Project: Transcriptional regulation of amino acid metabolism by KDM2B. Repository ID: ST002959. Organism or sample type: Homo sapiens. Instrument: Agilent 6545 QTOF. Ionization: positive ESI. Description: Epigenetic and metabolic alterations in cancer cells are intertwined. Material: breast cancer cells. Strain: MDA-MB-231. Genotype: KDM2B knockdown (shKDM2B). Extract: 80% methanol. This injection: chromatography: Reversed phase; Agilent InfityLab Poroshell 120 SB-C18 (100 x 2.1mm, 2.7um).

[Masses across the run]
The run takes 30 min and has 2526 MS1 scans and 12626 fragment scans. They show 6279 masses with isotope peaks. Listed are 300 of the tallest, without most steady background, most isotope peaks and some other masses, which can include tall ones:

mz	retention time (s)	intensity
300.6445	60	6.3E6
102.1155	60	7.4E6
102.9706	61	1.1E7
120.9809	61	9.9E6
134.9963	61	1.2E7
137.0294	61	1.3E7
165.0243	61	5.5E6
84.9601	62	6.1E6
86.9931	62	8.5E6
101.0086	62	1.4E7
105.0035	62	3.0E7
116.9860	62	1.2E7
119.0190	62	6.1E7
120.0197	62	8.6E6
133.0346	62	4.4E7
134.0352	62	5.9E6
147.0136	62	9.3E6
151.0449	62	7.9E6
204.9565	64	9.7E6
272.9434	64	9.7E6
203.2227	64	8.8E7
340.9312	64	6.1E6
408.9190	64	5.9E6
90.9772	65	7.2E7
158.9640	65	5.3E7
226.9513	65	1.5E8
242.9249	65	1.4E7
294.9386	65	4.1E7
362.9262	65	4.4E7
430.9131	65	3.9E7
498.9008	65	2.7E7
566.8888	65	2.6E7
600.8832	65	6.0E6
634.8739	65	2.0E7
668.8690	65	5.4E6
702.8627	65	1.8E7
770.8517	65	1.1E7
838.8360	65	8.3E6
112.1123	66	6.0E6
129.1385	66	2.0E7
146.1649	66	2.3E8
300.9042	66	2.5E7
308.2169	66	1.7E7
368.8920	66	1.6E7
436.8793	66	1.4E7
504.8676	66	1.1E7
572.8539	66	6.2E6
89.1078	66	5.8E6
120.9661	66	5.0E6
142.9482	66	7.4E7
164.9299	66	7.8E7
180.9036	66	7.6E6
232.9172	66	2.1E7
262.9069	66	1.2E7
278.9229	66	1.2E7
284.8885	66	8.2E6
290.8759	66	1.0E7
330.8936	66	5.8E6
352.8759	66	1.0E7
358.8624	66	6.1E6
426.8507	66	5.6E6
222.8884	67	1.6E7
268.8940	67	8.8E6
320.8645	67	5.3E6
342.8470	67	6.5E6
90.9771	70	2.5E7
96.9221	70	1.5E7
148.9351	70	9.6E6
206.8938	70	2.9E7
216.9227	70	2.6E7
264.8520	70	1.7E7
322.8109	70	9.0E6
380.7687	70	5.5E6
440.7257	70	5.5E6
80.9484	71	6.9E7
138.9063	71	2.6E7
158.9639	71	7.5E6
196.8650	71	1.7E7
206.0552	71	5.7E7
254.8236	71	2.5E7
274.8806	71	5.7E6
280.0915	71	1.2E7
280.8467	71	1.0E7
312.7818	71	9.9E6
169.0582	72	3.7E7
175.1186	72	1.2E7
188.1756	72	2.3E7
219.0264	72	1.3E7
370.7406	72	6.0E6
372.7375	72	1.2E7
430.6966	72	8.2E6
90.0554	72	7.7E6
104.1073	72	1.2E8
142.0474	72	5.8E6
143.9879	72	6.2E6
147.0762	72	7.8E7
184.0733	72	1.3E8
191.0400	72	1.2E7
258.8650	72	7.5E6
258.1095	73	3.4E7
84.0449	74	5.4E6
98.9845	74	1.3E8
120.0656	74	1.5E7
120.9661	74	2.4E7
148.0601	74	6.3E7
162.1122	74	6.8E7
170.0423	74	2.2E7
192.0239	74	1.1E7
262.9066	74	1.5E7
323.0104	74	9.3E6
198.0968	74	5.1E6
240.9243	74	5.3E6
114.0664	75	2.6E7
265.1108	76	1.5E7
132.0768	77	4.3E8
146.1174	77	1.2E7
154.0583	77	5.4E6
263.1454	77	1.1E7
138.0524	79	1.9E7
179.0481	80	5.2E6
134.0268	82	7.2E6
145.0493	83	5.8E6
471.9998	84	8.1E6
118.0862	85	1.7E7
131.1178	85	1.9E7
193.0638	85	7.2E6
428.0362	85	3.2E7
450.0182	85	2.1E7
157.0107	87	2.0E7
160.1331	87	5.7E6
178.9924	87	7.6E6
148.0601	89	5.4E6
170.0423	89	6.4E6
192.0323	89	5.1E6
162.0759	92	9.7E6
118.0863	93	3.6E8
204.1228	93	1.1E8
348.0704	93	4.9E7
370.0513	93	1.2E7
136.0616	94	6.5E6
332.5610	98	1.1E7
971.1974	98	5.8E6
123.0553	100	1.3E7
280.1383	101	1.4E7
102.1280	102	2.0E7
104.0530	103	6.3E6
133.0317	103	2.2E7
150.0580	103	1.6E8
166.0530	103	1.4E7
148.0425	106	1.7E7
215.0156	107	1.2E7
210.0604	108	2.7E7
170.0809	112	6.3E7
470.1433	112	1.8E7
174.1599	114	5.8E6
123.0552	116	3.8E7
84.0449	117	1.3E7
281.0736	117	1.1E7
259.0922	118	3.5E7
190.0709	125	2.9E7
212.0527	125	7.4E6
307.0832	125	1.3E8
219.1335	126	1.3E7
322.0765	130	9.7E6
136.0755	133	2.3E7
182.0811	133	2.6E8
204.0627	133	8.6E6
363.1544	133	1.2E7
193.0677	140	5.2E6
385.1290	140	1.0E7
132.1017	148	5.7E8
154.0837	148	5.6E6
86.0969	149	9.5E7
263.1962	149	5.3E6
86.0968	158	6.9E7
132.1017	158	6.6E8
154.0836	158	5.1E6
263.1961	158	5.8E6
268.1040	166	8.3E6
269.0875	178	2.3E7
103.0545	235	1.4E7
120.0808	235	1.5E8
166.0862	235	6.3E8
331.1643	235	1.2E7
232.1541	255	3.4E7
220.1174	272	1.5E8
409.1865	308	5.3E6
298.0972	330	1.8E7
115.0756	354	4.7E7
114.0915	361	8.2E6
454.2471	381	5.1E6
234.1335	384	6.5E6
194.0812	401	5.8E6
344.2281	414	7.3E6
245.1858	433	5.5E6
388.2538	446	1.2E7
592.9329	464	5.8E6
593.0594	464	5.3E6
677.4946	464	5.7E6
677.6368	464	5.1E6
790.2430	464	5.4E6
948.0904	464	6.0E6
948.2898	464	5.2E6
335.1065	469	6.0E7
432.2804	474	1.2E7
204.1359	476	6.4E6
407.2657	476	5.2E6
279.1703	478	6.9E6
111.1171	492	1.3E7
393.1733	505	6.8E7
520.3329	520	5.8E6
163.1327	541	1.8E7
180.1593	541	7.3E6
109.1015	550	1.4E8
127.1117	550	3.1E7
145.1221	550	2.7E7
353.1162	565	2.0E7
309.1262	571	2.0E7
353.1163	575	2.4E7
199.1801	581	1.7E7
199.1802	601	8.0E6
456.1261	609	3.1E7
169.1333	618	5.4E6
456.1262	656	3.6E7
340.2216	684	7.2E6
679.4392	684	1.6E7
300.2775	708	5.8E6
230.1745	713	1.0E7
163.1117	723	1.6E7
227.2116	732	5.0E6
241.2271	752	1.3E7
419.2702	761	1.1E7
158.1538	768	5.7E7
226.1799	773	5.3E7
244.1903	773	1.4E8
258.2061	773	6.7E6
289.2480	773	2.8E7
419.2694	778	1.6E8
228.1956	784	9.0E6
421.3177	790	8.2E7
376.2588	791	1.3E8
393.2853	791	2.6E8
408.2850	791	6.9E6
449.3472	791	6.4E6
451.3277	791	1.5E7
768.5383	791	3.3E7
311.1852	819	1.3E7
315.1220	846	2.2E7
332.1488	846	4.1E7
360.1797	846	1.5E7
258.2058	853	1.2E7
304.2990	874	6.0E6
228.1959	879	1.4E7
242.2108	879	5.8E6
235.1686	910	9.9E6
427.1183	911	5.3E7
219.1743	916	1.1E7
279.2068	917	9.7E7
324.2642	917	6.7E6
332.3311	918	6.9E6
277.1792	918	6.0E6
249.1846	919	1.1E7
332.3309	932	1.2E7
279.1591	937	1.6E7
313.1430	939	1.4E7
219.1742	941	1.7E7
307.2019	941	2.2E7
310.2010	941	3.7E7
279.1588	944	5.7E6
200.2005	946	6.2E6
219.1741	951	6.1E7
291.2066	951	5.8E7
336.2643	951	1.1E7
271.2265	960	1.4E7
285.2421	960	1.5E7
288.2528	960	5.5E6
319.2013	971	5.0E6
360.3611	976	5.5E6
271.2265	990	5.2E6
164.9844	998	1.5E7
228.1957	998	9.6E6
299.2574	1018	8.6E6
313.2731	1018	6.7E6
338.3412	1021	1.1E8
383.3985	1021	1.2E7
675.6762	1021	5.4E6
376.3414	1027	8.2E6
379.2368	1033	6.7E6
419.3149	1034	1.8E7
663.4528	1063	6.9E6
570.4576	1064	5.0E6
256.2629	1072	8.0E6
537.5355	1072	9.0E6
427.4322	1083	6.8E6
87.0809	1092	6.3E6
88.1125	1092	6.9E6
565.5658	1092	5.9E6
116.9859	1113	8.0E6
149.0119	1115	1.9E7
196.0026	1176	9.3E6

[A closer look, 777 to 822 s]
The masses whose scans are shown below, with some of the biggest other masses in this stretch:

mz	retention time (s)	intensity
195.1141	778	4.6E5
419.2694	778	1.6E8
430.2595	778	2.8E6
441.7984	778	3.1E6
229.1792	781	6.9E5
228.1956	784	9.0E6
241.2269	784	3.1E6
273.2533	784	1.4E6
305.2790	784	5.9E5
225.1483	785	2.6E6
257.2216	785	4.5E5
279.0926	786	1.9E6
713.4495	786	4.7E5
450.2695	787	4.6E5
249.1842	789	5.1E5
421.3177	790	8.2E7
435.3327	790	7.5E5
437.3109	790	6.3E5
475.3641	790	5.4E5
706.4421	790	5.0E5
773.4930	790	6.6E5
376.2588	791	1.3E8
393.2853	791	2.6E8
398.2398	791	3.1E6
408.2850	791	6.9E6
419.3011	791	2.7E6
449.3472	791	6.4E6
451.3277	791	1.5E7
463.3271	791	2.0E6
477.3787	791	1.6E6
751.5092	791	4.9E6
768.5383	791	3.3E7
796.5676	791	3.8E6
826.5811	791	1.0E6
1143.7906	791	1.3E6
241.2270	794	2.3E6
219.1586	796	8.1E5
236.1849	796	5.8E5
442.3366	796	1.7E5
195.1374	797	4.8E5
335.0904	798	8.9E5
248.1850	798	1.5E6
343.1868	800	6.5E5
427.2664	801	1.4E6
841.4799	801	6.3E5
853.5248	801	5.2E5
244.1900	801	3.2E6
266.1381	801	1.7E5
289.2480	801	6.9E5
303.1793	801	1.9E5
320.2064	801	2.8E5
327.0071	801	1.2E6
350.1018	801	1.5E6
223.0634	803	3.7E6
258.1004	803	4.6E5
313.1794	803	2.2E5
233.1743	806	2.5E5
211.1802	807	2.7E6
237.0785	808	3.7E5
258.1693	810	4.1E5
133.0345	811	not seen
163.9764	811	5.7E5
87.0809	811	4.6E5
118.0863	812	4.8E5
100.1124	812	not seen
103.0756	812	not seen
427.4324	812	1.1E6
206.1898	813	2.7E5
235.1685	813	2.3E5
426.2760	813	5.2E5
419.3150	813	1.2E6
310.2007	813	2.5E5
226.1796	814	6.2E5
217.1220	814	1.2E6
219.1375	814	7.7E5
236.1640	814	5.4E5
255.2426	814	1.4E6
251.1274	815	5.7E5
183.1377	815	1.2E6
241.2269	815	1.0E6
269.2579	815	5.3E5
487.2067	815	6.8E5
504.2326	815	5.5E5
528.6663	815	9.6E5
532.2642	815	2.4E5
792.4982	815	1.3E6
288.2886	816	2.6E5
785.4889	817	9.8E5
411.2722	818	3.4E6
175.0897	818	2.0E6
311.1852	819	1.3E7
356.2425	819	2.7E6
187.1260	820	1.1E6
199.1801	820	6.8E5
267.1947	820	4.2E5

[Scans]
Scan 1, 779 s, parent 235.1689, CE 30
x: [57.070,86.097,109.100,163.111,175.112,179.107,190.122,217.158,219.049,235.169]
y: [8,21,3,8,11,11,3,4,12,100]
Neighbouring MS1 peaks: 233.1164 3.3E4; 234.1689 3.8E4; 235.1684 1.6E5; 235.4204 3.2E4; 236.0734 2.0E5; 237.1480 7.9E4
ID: Precursor loses C4H8 to 179.107. Fragments with one fitting formula: 86.097 C5H12N+, 57.070 C4H9+. Commonly read as 86.097 (leucine or isoleucine immonium), though other structures fit. No confident formula. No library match.

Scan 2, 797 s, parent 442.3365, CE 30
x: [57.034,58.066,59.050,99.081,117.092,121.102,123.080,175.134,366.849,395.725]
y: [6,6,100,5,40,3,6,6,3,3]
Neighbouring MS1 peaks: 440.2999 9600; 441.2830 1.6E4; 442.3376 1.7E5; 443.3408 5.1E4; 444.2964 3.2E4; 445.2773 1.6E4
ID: [M+NH4]+ of C21H44O8, probably PPG (7), CC(O)COC(C)COC(C)COC(C)COC(C)COC(C)COC(C)CO. Likely class: Organooxygen compounds.
Peak assignments:
- 57.034 C3H5O+
- 59.050 C3H7O+
- 99.081 C6H11O+
- 117.092 C6H13O2+
- 123.080 C8H11O+
- 175.134 C9H19O3+
Possible structures for C21H44O8 [M+NH4]+ (probability):
- PPG (7), CC(O)COC(C)COC(C)COC(C)COC(C)COC(C)COC(C)CO 0.84
- CC(O)COCC(C)OCC(C)OCC(C)OCC(C)OCC(C)OCC(C)O 0.03
- other 0.13

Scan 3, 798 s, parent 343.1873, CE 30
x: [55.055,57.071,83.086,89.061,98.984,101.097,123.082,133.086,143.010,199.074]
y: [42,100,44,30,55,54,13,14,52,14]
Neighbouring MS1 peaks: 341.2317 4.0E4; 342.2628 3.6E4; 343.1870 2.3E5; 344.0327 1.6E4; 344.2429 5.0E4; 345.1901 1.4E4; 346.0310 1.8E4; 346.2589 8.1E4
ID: C14H32O7P+; most likely C14H31O7P as [M+H]+. No structure assigned.
Peak assignments:
- 55.055 C4H7+
- 57.071 C4H9+
- 83.086 C6H11+
- 89.061 C4H9O2+
- 98.984 H4O4P+
- 101.097 C6H13O+
- 123.082 C8H11O+
- 133.086 C6H13O3+
- 143.010 C2H8O5P+
- 199.074 C6H16O5P+ (loss of C8H16O2)

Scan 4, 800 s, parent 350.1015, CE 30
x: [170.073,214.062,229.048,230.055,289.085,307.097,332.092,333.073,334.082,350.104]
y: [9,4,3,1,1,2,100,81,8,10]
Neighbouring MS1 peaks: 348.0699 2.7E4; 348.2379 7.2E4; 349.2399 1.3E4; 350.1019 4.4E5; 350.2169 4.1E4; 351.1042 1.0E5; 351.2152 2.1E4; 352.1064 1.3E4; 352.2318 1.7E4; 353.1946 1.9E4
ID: Composition C20H16NO5+; not identified further.

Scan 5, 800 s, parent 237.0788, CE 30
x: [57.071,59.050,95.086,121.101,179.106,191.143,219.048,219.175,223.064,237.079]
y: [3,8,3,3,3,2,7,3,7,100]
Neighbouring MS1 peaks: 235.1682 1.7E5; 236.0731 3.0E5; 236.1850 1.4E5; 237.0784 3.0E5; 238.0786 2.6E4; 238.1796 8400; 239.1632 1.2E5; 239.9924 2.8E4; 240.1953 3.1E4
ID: Fragments with one fitting formula: 95.086 C7H11+, 59.050 C3H7O+. No confident formula. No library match.

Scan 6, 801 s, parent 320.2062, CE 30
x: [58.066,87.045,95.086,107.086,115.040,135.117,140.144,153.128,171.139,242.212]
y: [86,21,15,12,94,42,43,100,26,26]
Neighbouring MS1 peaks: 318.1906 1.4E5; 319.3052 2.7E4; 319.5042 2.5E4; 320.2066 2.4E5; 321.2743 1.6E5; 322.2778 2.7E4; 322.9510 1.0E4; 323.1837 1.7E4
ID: Composition C15H30NO6+; not identified further.
Peak assignments:
- 87.045 C4H7O2+
- 95.086 C7H11+
- 107.086 C8H11+
- 115.040 C5H7O3+
- 135.117 C10H15+
- 153.128 C10H17O+ (loss of C5H13NO5)
- 171.139 C10H19O2+ (loss of C5H11NO4)
- 242.212 C14H28NO2+ (loss of CH2O4)

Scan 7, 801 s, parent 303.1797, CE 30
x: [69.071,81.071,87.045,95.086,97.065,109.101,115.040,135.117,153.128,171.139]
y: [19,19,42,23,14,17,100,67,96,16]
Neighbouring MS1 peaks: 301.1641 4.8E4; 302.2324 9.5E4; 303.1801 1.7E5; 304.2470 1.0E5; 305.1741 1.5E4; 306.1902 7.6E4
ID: C15H27O6+; most likely C15H26O6 as [M+H]+. No structure assigned.
Peak assignments:
- 69.071 C5H9+
- 81.071 C6H9+
- 87.045 C4H7O2+
- 95.086 C7H11+
- 97.065 C6H9O+
- 109.101 C8H13+ (loss of C7H14O6)
- 115.040 C5H7O3+ (loss of C10H20O3)
- 135.117 C10H15+ (loss of C5H12O6)
- 153.128 C10H17O+ (loss of C5H10O5)
- 171.139 C10H19O2+ (loss of C5H8O4)

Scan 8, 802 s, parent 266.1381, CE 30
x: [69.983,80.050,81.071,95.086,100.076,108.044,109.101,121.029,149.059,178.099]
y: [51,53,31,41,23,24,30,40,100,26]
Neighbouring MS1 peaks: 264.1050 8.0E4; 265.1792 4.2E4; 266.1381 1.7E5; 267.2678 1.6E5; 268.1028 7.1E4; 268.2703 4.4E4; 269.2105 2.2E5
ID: Composition C14H20NO4+; not identified further.
Peak assignments:
- 80.050 C5H6N+ (loss of C9H14O4)
- 81.071 C6H9+ (loss of C8H11NO4)
- 95.086 C7H11+ (loss of C7H9NO4)
- 100.076 C5H10NO+ (loss of C9H10O3)
- 108.044 C6H6NO+ (loss of C8H14O3)
- 109.101 C8H13+ (loss of C6H7NO4)
- 121.029 C7H5O2+ (loss of C7H15NO2)
- 149.059 C9H9O2+ (loss of C5H11NO2)
- 178.099 C11H14O2+•

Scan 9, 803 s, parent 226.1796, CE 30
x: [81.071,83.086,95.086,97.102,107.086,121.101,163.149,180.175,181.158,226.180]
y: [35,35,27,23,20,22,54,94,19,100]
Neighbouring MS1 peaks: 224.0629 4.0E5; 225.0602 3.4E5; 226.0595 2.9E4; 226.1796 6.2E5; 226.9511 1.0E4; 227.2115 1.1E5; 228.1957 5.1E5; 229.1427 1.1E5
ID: Composition C13H24NO2+; not identified further.
Peak assignments:
- 81.071 C6H9+ (loss of C7H15NO2)
- 83.086 C6H11+ (loss of C7H13NO2)
- 95.086 C7H11+ (loss of C6H13NO2)
- 97.102 C7H13+ (loss of C6H11NO2)
- 107.086 C8H11+ (loss of C5H13NO2)
- 121.101 C9H13+ (loss of C4H11NO2)
- 163.149 C12H19+ (loss of CH5NO2)
- 180.175 C12H22N+ (loss of CH2O2)
- 226.180 C13H24NO2+ (precursor)
Possible structures (probability):
- 13-amino-13-oxotridecanoic acid, NC(=O)CCCCCCCCCCCC(=O)O as [M+H-H2O]+ (in silico) 0.09
- azacyclotetradecane-2,14-dione, O=C1CCCCCCCCCCCC(=O)N1 as [M+H]+ 0.03
- 12-(methylamino)-12-oxododecanoic acid, CNC(=O)CCCCCCCCCCC(=O)O as [M+H-H2O]+ 0.03
- other 0.85

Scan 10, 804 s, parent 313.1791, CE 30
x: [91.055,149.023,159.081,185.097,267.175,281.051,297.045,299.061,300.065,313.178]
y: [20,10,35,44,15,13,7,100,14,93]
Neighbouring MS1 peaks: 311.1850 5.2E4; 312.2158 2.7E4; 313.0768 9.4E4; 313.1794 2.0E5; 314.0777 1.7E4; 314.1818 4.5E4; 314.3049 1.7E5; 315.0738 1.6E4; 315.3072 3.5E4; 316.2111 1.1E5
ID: Precursor loses CH2O2 to 267.175. Fragments with one fitting formula: 91.055 C7H7+. Commonly read as 91.055 (benzyl or tropylium), though other structures fit. No confident formula. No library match.

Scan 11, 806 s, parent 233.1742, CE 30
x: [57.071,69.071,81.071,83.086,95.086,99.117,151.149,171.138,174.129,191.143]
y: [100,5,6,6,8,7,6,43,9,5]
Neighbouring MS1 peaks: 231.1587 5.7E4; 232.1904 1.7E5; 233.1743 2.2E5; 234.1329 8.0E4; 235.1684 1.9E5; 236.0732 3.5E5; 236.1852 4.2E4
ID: C12H25O4+; most likely C12H24O4 as [M+H]+. No structure assigned. Likely class: Fatty Acyls.
Peak assignments:
- 57.071 C4H9+ (loss of C8H16O4)
- 69.071 C5H9+ (loss of C7H16O4)
- 81.071 C6H9+
- 83.086 C6H11+ (loss of C6H14O4)
- 95.086 C7H11+
- 99.117 C7H15+ (loss of C5H10O4)
- 151.149 C11H19+
- 171.138 C10H19O2+ (loss of C2H6O2)

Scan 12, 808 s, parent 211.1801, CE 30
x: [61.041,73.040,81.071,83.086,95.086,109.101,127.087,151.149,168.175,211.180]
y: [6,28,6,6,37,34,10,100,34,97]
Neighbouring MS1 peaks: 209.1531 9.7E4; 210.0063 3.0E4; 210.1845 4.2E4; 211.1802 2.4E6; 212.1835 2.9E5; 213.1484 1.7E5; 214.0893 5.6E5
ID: Composition C12H23N2O+; not identified further.
Peak assignments:
- 73.040 C2H5N2O+ (loss of C10H18)
- 81.071 C6H9+ (loss of C6H14N2O)
- 83.086 C6H11+ (loss of C6H12N2O)
- 95.086 C7H11+ (loss of C5H12N2O)
- 109.101 C8H13+ (loss of C4H10N2O)
- 127.087 C6H11N2O+ (loss of C6H12)
- 151.149 C11H19+ (loss of CH4N2O)
- 168.175 C11H22N+ (loss of HNCO)
- 211.180 C12H23N2O+ (precursor)

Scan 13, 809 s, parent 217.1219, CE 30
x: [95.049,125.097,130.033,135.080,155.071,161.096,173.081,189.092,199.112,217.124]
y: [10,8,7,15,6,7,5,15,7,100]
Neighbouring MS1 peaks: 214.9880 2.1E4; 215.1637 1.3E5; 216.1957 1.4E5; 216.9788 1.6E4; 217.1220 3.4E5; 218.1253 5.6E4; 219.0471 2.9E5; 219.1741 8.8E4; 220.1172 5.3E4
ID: Composition C14H17O2+; not identified further.
Peak assignments:
- 95.049 C6H7O+ (loss of C8H10O)
- 125.097 C8H13O+ (loss of C6H4O)
- 135.080 C9H11O+ (loss of C5H6O)
- 161.096 C11H13O+ (loss of C3H4O)
- 189.092 C12H13O2+ (loss of C2H4)
- 199.112 C14H15O+ (loss of H2O)
- 217.124 C14H17O2+ (precursor)
Possible structures for C14H16O2 [M+H]+ (probability):
- 4-(4-ethoxyphenyl)cyclohex-3-en-1-one, CCOc1ccc(C2=CCC(=O)CC2)cc1 0.19
- other 0.81

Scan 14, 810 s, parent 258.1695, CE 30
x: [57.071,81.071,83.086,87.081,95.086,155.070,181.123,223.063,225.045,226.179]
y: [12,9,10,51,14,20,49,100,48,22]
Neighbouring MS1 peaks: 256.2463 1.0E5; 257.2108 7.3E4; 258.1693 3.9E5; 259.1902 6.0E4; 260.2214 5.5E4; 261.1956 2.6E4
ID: C13H24NO4+; most likely C13H20O4 as [M+NH4]+. No structure assigned.

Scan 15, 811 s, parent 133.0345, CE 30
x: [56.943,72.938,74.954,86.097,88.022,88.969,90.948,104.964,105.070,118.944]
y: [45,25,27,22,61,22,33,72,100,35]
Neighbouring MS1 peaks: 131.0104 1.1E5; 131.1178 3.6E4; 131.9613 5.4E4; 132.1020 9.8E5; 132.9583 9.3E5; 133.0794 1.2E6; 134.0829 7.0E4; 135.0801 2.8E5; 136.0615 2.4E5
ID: Likely inorganic or metal-containing ion. This scan alone may not settle the call.

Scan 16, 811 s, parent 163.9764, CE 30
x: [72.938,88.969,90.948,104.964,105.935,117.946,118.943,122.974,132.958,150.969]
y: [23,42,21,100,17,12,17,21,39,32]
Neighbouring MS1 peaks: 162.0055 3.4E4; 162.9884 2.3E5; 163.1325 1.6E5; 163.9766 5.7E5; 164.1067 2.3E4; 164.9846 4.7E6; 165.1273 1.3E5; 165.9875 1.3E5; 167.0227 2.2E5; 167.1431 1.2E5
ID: Likely inorganic or metal-containing ion.

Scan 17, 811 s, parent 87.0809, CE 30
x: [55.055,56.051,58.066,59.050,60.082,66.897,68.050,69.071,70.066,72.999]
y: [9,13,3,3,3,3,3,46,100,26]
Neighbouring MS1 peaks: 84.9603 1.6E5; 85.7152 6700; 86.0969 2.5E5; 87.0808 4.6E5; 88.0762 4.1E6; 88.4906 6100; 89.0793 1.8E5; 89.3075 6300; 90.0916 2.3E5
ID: Precursor loses H2O to 69.071. Fragments with one fitting formula: 69.071 C5H9+. No confident formula. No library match.

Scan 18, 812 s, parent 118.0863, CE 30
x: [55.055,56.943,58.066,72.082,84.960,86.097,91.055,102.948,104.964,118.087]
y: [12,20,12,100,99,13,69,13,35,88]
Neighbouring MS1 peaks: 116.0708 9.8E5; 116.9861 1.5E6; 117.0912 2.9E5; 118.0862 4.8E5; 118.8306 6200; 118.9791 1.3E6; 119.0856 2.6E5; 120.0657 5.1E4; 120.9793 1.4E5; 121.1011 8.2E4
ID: Composition C5H12NO2+; not identified further. Some main peaks are unassigned, so the spectrum may be mixed.

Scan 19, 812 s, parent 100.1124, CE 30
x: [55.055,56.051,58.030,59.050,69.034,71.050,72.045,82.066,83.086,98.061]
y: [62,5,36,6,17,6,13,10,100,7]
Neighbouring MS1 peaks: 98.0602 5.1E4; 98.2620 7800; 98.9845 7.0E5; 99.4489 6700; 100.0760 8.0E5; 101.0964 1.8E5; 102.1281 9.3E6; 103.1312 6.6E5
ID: Precursor loses NH3 to 83.086, C2H7N to 55.055. Fragments with one fitting formula: 83.086 C6H11+. No confident formula. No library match.

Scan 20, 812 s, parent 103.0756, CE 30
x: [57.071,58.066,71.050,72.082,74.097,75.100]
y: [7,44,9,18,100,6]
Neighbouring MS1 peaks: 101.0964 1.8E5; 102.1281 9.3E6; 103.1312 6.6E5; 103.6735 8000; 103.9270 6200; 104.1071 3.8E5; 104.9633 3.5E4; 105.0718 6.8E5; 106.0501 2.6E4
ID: Ion formula probably C5H11O2+.

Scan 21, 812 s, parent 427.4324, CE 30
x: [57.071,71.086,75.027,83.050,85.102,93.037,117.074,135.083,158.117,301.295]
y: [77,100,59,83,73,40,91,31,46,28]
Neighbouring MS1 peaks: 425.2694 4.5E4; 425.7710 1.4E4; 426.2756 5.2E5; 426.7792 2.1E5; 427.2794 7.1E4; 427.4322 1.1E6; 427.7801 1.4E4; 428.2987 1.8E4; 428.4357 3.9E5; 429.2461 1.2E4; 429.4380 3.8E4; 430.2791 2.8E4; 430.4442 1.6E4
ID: Fragments with one fitting formula: 85.102 C6H13+, 71.086 C5H11+. No confident formula. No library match.

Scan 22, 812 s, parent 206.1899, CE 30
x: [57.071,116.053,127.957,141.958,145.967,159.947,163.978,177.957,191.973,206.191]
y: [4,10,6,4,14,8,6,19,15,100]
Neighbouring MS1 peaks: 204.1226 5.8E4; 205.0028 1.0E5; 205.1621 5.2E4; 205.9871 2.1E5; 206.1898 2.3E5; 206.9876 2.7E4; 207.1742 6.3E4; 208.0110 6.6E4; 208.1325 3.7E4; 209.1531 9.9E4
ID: No confident formula. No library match. The spectrum may be mixed.

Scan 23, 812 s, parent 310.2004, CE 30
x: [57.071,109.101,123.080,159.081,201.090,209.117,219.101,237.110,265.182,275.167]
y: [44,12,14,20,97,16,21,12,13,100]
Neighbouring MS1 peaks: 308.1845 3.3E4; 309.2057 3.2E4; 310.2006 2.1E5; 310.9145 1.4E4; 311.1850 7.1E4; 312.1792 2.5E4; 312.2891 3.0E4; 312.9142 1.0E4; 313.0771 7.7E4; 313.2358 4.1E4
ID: C17H28NO4+; most likely C17H24O4 as [M+NH4]+. No structure assigned.

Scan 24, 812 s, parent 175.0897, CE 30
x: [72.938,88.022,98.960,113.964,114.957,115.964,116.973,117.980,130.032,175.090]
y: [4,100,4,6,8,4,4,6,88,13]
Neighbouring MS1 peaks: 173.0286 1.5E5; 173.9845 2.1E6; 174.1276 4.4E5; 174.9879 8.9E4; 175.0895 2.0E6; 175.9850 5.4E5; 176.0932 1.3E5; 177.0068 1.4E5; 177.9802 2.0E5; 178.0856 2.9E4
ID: C7H15N2OS+; most likely C7H14N2OS as [M+H]+. No structure assigned.
Peak assignments:
- 88.022 C3H6NS+ (loss of C4H9NO)
- 130.032 C5H8NOS+ (loss of C2H7N)
- 175.090 C7H15N2OS+ (precursor)
Possible structures for C7H14N2OS [M+H]+ (probability):
- N,N-dimethylmorpholine-4-carbothioamide, CN(C)C(=S)N1CCOCC1 0.37
- other 0.63

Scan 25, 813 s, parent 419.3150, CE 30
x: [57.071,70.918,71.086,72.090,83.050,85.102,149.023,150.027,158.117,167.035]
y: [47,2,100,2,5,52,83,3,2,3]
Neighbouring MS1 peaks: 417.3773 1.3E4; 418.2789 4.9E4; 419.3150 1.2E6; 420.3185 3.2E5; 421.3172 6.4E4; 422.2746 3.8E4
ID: Fragments with one fitting formula: 85.102 C6H13+, 71.086 C5H11+. No confident formula. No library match.

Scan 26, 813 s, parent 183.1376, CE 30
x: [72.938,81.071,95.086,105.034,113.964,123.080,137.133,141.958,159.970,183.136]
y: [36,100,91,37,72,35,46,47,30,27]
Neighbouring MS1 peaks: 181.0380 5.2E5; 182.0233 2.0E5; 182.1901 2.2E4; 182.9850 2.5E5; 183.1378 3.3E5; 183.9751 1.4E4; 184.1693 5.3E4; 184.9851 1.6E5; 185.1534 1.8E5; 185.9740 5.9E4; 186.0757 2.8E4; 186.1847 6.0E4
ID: C11H19O2+; most likely C11H18O2 as [M+H]+. No structure assigned.
Peak assignments:
- 81.071 C6H9+ (loss of C5H10O2)
- 95.086 C7H11+ (loss of C4H8O2)
- 123.080 C8H11O+ (loss of C3H8O)
- 137.133 C10H17+ (loss of CH2O2)

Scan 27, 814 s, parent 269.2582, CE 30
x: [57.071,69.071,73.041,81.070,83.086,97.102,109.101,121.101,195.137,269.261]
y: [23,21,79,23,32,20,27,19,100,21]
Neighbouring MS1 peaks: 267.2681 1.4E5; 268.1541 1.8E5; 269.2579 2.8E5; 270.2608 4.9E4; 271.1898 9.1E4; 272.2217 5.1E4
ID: Ion formula probably C16H33N2O+. The call may need more than this one scan.
Peak assignments:
- 57.071 C4H9+
- 69.071 C5H9+
- 73.041 C2H5N2O+ (loss of C14H28)
- 81.070 C6H9+ (loss of C10H24N2O)
- 83.086 C6H11+ (loss of C10H22N2O)
- 97.102 C7H13+ (loss of C9H20N2O)
- 109.101 C8H13+ (loss of C8H20N2O)
- 121.101 C9H13+
- 269.261 C16H33N2O+ (precursor)

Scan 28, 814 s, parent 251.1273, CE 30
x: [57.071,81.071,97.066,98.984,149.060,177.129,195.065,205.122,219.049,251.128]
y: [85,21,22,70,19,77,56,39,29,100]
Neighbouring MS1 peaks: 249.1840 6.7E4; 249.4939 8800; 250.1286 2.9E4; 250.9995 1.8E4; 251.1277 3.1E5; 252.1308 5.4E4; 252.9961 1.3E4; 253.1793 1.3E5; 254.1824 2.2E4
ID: C14H19O4+; most likely C14H18O4 as [M+H]+. No structure assigned.
Peak assignments:
- 57.071 C4H9+ (loss of C10H10O4)
- 81.071 C6H9+ (loss of C8H10O4)
- 97.066 C6H9O+ (loss of C8H10O3)
- 149.060 C9H9O2+ (loss of C5H10O2)
- 177.129 C12H17O+ (loss of C2H2O3)
- 205.122 C13H17O2+ (loss of CH2O2)
- 251.128 C14H19O4+ (precursor)

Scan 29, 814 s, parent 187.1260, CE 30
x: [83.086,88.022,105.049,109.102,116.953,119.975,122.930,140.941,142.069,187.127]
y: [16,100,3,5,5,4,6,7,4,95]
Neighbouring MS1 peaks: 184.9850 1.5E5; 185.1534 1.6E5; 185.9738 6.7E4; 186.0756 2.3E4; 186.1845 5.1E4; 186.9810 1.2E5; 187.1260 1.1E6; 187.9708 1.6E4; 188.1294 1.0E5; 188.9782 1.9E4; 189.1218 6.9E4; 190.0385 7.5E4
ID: [M+H]+ of C9H18N2S; best candidate, uncertain: 3-cyclohexyl-1,1-dimethylthiourea, CN(C)C(=S)NC1CCCCC1.
Peak assignments:
- 83.086 C6H11+ (loss of C3H8N2S)
- 88.022 C3H6NS+ (loss of C6H13N)
- 109.102 C8H13+ (loss of CH6N2S)
- 142.069 C7H12NS+ (loss of C2H7N)
- 187.127 C9H19N2S+ (precursor)
Possible structures for C9H18N2S [M+H]+ (probability):
- 3-cyclohexyl-1,1-dimethylthiourea, CN(C)C(=S)NC1CCCCC1 0.61
- other 0.39

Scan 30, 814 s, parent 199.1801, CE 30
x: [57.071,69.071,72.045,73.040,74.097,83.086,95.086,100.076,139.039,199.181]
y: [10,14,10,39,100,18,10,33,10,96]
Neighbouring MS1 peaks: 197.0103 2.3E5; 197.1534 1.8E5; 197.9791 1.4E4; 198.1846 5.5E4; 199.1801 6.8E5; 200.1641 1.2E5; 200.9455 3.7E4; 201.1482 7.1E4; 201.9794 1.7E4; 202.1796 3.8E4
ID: C11H23N2O+; most likely C11H22N2O as [M+H]+. No structure assigned.
Peak assignments:
- 57.071 C4H9+ (loss of C7H14N2O)
- 69.071 C5H9+ (loss of C6H14N2O)
- 72.045 C3H6NO+ (loss of C8H17N)
- 73.040 C2H5N2O+ (loss of C9H18)
- 74.097 C4H12N+ (loss of C7H11NO)
- 83.086 C6H11+ (loss of C5H12N2O)
- 95.086 C7H11+ (loss of C4H12N2O)
- 100.076 C5H10NO+ (loss of C6H13N)
- 199.181 C11H23N2O+ (precursor)
Possible structures for C11H22N2O [M+H]+ (probability):
- 3-cyclohexyl-1,1-diethylurea, CCN(CC)C(=O)NC1CCCCC1 0.10
- other 0.90

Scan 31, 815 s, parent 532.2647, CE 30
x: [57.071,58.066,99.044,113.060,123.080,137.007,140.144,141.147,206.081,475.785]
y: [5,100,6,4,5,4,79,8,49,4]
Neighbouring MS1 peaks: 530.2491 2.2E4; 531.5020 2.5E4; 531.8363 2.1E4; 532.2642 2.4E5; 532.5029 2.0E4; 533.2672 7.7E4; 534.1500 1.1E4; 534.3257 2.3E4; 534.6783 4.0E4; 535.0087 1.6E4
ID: Fragments with one fitting formula: 140.144 C9H18N+, 99.044 C5H7O2+, 58.066 C3H8N+. No confident formula. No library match.

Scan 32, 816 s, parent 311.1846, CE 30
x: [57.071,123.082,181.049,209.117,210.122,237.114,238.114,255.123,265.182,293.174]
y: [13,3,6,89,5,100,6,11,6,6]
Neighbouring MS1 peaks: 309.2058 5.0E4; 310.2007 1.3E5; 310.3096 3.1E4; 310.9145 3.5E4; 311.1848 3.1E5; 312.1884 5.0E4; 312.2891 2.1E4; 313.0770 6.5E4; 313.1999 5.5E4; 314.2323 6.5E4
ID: Ion formula probably C17H27O5+.
Peak assignments:
- 57.071 C4H9+
- 181.049 C9H9O4+ (loss of C8H18O)
- 209.117 C12H17O3+ (loss of C5H10O2)
- 237.114 C13H17O4+ (loss of C4H10O)
- 255.123 C13H19O5+ (loss of C4H8)
- 265.182 C16H25O3+ (loss of CH2O2)

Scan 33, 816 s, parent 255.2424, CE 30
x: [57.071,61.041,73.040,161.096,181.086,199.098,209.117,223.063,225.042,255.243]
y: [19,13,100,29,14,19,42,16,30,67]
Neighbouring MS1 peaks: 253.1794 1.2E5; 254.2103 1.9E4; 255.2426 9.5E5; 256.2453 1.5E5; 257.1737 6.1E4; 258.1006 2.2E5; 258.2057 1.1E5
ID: Ion formula probably C15H31N2O+. The call may need more than this one scan.

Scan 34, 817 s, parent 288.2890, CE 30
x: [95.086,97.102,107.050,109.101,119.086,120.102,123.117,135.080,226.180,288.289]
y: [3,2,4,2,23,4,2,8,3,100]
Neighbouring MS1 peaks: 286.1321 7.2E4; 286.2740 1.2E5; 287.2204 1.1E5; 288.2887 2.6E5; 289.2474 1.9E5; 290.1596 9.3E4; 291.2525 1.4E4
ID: Ion formula probably C17H38NO2+.

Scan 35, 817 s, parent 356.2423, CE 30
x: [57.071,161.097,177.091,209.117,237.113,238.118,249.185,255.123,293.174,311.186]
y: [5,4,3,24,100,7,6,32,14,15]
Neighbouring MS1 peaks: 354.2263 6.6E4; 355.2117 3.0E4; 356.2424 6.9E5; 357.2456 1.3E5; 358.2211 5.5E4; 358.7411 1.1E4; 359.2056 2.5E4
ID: Ion formula probably C19H34NO5+. The call may need more than this one scan. Some main peaks are unassigned, so the spectrum may be mixed.

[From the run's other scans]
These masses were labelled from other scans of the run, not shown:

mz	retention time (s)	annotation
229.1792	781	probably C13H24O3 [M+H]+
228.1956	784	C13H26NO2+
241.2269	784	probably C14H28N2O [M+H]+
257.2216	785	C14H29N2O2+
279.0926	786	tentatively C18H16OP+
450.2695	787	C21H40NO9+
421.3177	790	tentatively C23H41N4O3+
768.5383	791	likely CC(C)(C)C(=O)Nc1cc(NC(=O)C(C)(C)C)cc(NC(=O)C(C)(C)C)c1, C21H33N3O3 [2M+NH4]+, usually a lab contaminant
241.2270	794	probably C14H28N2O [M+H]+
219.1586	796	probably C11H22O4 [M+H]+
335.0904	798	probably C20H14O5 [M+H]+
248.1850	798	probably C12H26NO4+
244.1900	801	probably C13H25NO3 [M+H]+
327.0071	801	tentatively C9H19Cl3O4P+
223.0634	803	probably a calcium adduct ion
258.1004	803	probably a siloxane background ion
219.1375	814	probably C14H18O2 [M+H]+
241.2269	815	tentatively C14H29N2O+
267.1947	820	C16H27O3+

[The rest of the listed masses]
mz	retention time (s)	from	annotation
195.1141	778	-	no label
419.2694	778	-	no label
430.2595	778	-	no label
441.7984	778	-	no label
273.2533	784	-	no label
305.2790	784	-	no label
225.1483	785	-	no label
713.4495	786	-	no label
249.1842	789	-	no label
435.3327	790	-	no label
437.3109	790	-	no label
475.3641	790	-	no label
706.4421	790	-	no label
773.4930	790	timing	probably [2M+Na]+ of the molecule that gives 768.5383 (C21H33N3O3), usually a lab contaminant
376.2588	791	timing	probably [M+H]+ of the molecule that gives 768.5383 (C21H33N3O3), usually a lab contaminant
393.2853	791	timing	probably [M+NH4]+ of the molecule that gives 768.5383 (C21H33N3O3), usually a lab contaminant
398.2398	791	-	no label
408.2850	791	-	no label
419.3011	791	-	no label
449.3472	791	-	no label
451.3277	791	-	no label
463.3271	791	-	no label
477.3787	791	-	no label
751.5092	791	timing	probably [2M+H]+ of the molecule that gives 768.5383 (C21H33N3O3), usually a lab contaminant
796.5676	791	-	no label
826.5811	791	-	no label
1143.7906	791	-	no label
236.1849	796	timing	probably [M+NH4]+ of the molecule that gives 219.1586 (C11H22O4)
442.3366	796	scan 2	likely PPG (7), C21H44O8 [M+NH4]+, usually a lab contaminant
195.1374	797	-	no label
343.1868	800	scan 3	probably C14H31O7P [M+H]+
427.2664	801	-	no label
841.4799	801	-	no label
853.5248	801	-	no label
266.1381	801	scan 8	C14H20NO4+
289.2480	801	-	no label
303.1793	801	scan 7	probably C15H26O6 [M+H]+
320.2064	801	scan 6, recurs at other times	C15H30NO6+ (perhaps background, or a peak's tail)
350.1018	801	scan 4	probably C20H16NO5+
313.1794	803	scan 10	no label
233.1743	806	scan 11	probably C12H24O4 [M+H]+
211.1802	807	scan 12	C12H23N2O+
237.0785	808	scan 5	no label
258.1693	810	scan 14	probably C13H20O4 [M+NH4]+
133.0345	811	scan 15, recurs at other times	probably an inorganic or metal-containing ion (not in the survey scan, so doubtful) (perhaps background, or a peak's tail)
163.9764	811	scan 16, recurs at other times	probably an inorganic or metal-containing ion (perhaps background, or a peak's tail)
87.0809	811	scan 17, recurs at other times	no label (perhaps background, or a peak's tail)
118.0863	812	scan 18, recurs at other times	probably C5H12NO2+ (the spectrum may be mixed) (perhaps background, or a peak's tail)
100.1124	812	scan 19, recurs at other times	no label (perhaps background, or a peak's tail)
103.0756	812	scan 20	tentatively C5H11O2+ (not in the survey scan, so doubtful)
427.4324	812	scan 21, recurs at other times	no label (perhaps background, or a peak's tail)
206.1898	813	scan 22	no label
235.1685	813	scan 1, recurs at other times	no label (perhaps background, or a peak's tail)
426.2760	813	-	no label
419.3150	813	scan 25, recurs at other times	no label (perhaps background, or a peak's tail)
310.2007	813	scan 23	probably C17H24O4 [M+NH4]+
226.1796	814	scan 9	C13H24NO2+
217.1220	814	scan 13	C14H17O2+
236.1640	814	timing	probably [M+NH4]+ of the molecule that gives 219.1375 (C14H18O2)
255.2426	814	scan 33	tentatively C15H31N2O+
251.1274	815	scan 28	probably C14H18O4 [M+H]+
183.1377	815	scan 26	probably C11H18O2 [M+H]+
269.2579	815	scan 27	tentatively C16H33N2O+
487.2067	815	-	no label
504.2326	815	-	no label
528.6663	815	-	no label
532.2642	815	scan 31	no label
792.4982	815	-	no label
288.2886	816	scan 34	tentatively C17H38NO2+
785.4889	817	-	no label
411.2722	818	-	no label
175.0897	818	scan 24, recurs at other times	probably C7H14N2OS [M+H]+ (perhaps background, or a peak's tail)
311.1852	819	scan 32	tentatively C17H27O5+
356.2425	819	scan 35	tentatively C19H34NO5+ (the spectrum may be mixed)
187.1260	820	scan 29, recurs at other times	tentatively 3-cyclohexyl-1,1-dimethylthiourea, C9H18N2S [M+H]+ (perhaps background, or a peak's tail)
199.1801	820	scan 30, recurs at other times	probably C11H22N2O [M+H]+ (perhaps background, or a peak's tail)

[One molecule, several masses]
- At 791 s, 5 masses probably come from one molecule, likely CC(C)(C)C(=O)Nc1cc(NC(=O)C(C)(C)C)cc(NC(=O)C(C)(C)C)c1 (C21H33N3O3), usually a lab contaminant: 768.5383 [2M+NH4]+, 376.2588 [M+H]+, 393.2853 [M+NH4]+, 751.5092 [2M+H]+ and 773.4930 [2M+Na]+.
- At 796 s, 2 masses probably come from one molecule, C11H22O4: 219.1586 [M+H]+ and 236.1849 [M+NH4]+.
- At 814 s, 2 masses probably come from one molecule, C14H18O2: 219.1375 [M+H]+ and 236.1640 [M+NH4]+.